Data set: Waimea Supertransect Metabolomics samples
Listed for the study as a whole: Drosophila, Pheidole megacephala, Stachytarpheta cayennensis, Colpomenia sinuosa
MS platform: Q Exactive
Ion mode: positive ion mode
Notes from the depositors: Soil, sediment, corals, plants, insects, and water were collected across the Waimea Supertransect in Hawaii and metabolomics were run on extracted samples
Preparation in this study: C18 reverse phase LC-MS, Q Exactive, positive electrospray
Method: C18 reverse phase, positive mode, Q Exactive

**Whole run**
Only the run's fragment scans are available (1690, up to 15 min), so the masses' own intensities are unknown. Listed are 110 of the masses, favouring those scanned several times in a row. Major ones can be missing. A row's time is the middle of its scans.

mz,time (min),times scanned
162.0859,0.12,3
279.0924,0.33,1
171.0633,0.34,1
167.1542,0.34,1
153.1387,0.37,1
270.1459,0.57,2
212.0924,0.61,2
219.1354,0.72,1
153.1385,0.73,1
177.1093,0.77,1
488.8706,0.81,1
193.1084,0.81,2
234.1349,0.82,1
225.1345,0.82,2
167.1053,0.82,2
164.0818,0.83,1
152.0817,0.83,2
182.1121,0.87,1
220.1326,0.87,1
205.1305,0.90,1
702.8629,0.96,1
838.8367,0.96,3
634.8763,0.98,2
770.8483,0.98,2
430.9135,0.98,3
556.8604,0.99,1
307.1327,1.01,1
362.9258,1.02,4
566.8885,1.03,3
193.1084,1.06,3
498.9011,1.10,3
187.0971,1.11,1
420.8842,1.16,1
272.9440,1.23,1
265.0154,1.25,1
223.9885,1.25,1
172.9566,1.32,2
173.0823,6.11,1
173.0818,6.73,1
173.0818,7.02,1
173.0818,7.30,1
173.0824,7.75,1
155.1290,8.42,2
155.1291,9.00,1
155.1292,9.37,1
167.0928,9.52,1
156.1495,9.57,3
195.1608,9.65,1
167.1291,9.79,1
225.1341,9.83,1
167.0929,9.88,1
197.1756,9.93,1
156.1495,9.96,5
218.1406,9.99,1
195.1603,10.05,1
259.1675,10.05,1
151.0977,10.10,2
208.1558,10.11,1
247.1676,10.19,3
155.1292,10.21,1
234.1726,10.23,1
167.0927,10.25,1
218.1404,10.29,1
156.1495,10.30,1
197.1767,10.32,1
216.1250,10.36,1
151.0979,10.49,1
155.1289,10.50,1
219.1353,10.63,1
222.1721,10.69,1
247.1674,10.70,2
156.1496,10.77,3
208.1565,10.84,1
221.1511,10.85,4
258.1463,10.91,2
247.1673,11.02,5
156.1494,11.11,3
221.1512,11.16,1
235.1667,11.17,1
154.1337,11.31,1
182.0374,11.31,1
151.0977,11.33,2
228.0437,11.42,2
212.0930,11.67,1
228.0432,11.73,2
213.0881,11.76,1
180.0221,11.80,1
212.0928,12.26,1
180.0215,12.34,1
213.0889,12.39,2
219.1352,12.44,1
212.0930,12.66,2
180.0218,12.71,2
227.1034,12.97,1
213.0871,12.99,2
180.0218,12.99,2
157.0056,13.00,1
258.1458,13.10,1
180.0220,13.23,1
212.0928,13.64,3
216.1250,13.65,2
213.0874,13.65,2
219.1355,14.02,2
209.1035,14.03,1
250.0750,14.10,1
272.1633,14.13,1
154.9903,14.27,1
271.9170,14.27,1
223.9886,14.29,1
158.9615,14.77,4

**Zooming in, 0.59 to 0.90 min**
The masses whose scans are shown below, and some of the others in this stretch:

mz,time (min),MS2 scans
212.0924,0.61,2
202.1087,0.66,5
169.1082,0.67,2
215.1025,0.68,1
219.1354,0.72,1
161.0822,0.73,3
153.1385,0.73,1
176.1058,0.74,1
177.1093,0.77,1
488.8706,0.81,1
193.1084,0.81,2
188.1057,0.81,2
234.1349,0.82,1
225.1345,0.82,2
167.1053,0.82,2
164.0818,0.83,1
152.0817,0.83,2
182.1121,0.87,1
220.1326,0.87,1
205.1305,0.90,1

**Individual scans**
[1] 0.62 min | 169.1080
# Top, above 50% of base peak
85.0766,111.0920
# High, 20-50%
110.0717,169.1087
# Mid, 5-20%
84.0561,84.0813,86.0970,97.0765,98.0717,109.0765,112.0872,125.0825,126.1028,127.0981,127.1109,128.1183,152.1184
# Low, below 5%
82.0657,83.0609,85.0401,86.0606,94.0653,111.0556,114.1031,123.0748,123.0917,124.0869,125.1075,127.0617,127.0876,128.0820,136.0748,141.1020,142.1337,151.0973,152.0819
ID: By mass alone: 127.0981 C5H11N4+, 126.1028 C6H12N3+, 125.0825 C5H9N4+, 112.0872 C5H10N3+, 111.0920 C6H11N2+, 110.0717 C5H8N3+, 109.0765 C6H9N2+, 98.0717 C4H8N3+, 97.0765 C5H9N2+, 86.0970 C5H12N+, 85.0766 C4H9N2+, 84.0813 C5H10N+, 84.0561 C3H6N3+. Possible markers: 110.0717 (histidine immonium). No confident formula. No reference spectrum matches.

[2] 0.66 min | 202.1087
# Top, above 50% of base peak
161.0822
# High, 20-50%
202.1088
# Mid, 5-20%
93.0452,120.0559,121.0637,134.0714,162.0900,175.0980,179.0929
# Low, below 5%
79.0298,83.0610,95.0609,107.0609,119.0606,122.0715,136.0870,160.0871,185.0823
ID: Ion formula probably C9H16NO4+. May be an in-source fragment.
Assigned peaks: 202.1088 = precursor; 175.0980 = C8H15O4+ loss of HCN; 161.0822 = C7H13O4+ loss of C2H3N

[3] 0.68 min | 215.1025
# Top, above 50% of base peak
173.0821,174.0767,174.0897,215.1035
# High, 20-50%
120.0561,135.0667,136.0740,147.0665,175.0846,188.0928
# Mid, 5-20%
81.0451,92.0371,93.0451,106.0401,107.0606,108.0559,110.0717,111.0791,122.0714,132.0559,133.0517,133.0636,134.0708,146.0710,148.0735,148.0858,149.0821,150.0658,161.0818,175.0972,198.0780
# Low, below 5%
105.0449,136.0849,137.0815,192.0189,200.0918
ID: By mass alone: 174.0767 C7H12NO4+, 161.0818 C7H13O4+, 149.0821 C7H9N4+, 147.0665 C7H7N4+, 135.0667 C6H7N4+, 133.0517 C6H5N4+, 132.0559 C7H6N3+, 110.0717 C5H8N3+, 108.0559 C5H6N3+, 107.0606 C6H7N2+, 106.0401 C5H4N3+, 93.0451 C5H5N2+, 81.0451 C4H5N2+. No confident formula. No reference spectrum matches.

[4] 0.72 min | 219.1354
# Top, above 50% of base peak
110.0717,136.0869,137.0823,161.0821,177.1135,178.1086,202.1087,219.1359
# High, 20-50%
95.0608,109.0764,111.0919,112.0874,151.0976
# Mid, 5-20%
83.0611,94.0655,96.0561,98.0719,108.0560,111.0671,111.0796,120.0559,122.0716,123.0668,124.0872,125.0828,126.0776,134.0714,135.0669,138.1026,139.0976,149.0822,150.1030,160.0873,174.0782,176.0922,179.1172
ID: Ion formula C9H19N2O4+; adduct and structure open. A better scan would help confirm this.
Assigned peaks: 219.1359 = precursor; 202.1087 = C9H16NO4+ loss of NH3; 178.1086 = C7H16NO4+ loss of C2H3N; 177.1135 = C8H17O4+ loss of CH2N2; 176.0922 = C7H14NO4+ loss of C2H5N; 161.0821 = C7H13O4+ loss of C2H6N2; 151.0976 = C6H15O4+ loss of C3H4N2; 149.0822 = C6H13O4+ loss of C3H6N2; 111.0919 = C6H11N2+ loss of C3H8O4; 109.0764 = C6H9N2+; 95.0608 = C5H7N2+; 94.0655 = C6H8N+; 83.0611 = C4H7N2+ loss of C5H12O4

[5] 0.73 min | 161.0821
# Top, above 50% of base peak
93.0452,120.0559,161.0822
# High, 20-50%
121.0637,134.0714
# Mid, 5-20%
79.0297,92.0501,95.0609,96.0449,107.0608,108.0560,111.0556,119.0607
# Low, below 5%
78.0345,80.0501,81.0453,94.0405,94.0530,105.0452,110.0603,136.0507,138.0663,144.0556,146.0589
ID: By mass alone: 144.0556 C8H6N3+, 119.0607 C7H7N2+, 108.0560 C5H6N3+, 107.0608 C6H7N2+, 96.0449 C5H6NO+, 95.0609 C5H7N2+, 93.0452 C5H5N2+, 92.0501 C6H6N+, 79.0297 C4H3N2+. No confident formula. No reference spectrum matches.

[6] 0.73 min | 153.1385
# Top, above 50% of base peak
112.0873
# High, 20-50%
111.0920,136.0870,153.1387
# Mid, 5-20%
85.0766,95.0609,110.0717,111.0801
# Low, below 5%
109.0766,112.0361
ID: Neutral losses: C3H6 to 111.0920. By mass alone: 111.0920 C6H11N2+, 95.0609 C5H7N2+, 85.0766 C4H9N2+. No confident formula. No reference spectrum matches.

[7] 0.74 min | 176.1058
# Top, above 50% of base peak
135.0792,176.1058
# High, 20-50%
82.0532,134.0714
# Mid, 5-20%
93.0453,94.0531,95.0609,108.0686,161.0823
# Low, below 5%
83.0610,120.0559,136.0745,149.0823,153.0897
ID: By mass alone: 161.0823 C8H9N4+. No confident formula. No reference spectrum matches.

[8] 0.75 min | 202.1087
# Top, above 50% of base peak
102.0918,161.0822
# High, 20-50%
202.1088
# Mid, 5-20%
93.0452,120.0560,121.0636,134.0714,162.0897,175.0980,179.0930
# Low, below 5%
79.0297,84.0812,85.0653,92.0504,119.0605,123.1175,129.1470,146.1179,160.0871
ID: Ion formula probably C9H16NO4+. Another ion of the same compound would help confirm this.
Assigned peaks: 202.1088 = precursor; 175.0980 = C8H15O4+ loss of HCN; 161.0822 = C7H13O4+ loss of C2H3N; 102.0918 = C5H12NO+ loss of C4H4O3; 85.0653 = C5H9O+ loss of C4H7NO3

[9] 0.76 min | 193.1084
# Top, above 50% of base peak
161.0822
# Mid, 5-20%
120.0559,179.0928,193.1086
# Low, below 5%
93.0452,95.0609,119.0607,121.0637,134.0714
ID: Neutral losses: CH4O to 161.0822. By mass alone: 161.0822 C8H9N4+. No confident formula. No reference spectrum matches.

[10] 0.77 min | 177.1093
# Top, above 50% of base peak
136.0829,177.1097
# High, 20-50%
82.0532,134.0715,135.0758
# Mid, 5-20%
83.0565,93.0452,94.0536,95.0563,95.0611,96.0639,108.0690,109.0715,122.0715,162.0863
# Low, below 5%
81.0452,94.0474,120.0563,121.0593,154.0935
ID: No confident formula. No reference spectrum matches.

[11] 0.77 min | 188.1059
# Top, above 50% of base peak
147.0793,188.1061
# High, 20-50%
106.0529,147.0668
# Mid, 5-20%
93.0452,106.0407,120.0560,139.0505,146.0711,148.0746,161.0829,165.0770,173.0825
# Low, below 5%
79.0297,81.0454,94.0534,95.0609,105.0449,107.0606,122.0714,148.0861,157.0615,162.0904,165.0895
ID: Ion formula C10H15NNaO+; adduct and structure open. Another ion of the same compound would help confirm this.
Assigned peaks: 188.1061 = precursor; 148.0746 = C7H11NNaO+ loss of C3H4; 147.0793 = C8H12NaO+ loss of C2H3N; 106.0407 = C7H6O+•

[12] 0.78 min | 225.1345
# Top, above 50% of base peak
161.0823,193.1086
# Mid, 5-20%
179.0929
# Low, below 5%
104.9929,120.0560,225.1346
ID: Neutral losses: CH4O to 193.1086, C2H6O to 179.0929. No confident formula. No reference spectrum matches.

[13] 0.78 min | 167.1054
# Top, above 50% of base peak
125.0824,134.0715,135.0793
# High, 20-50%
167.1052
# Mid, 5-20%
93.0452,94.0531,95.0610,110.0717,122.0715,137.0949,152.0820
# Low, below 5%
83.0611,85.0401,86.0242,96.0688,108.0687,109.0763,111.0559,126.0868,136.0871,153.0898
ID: Neutral losses: CH4O to 135.0793. By mass alone: 152.0820 C7H10N3O+, 125.0824 C5H9N4+, 110.0717 C5H8N3+, 95.0610 C5H7N2+, 93.0452 C5H5N2+. Possible markers: 110.0717 (histidine immonium). No confident formula. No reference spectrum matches.

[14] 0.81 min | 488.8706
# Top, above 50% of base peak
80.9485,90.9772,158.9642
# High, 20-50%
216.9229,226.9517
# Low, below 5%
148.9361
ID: Likely inorganic or metal-containing ion.

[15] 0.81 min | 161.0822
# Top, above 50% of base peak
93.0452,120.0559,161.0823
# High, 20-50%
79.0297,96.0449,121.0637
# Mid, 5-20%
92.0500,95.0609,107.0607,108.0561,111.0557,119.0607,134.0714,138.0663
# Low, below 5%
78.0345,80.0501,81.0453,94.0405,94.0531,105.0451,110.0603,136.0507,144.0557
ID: By mass alone: 119.0607 C7H7N2+, 108.0561 C5H6N3+, 107.0607 C6H7N2+, 96.0449 C5H6NO+, 95.0609 C5H7N2+, 93.0452 C5H5N2+, 92.0500 C6H6N+, 79.0297 C4H3N2+. No confident formula. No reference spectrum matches.

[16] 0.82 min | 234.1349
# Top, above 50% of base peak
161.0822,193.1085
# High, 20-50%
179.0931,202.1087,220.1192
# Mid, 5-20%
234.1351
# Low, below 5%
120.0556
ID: Ion formula C10H20NO5+; adduct and structure open. Class: Carboxylic acids and derivatives. A better scan would help confirm this.
Assigned peaks: 234.1351 = precursor; 220.1192 = C9H18NO5+ loss of CH2; 202.1087 = C9H16NO4+ loss of CH4O; 193.1085 = C8H17O5+ loss of C2H3N; 161.0822 = C7H13O4+ loss of C3H7NO

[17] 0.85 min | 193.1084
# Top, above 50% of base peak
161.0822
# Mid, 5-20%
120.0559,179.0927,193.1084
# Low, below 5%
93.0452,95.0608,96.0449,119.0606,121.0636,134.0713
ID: Neutral losses: CH4O to 161.0822. By mass alone: 161.0822 C8H9N4+. No confident formula. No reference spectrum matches.

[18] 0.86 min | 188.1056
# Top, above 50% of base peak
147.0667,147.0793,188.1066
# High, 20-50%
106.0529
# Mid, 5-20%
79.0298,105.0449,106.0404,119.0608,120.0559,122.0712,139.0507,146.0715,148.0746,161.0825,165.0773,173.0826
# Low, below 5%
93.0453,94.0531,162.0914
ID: Ion formula probably C10H15NNaO+. Another ion of the same compound would help confirm this.
Assigned peaks: 188.1066 = precursor; 148.0746 = C7H11NNaO+ loss of C3H4; 147.0793 = C8H12NaO+ loss of C2H3N

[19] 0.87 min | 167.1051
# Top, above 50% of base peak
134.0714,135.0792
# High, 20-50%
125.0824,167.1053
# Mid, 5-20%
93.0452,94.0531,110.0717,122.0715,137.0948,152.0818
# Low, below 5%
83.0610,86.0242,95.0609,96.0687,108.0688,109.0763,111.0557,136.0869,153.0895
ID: Neutral losses: CH4O to 135.0792. By mass alone: 152.0818 C7H10N3O+, 125.0824 C5H9N4+, 110.0717 C5H8N3+, 93.0452 C5H5N2+. Possible markers: 110.0717 (histidine immonium). No confident formula. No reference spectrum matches.

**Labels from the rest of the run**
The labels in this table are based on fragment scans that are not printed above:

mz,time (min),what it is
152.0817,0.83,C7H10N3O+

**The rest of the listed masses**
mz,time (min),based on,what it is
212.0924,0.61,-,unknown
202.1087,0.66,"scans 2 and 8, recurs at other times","tentatively C9H16NO4+ (perhaps background, or a peak's tail)"
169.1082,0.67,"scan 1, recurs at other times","unknown (perhaps background, or a peak's tail)"
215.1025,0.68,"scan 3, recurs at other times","unknown (perhaps background, or a peak's tail)"
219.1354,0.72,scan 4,probably C9H19N2O4+
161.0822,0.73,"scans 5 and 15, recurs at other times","unknown (perhaps background, or a peak's tail)"
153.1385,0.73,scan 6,unknown
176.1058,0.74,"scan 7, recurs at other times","unknown (perhaps background, or a peak's tail)"
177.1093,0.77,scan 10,unknown
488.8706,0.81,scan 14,probably an inorganic or metal-containing ion
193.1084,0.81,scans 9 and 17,unknown
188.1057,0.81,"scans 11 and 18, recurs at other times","probably C10H15NNaO+ (perhaps background, or a peak's tail)"
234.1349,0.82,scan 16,probably C10H20NO5+
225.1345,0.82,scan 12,unknown
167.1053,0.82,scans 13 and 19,unknown
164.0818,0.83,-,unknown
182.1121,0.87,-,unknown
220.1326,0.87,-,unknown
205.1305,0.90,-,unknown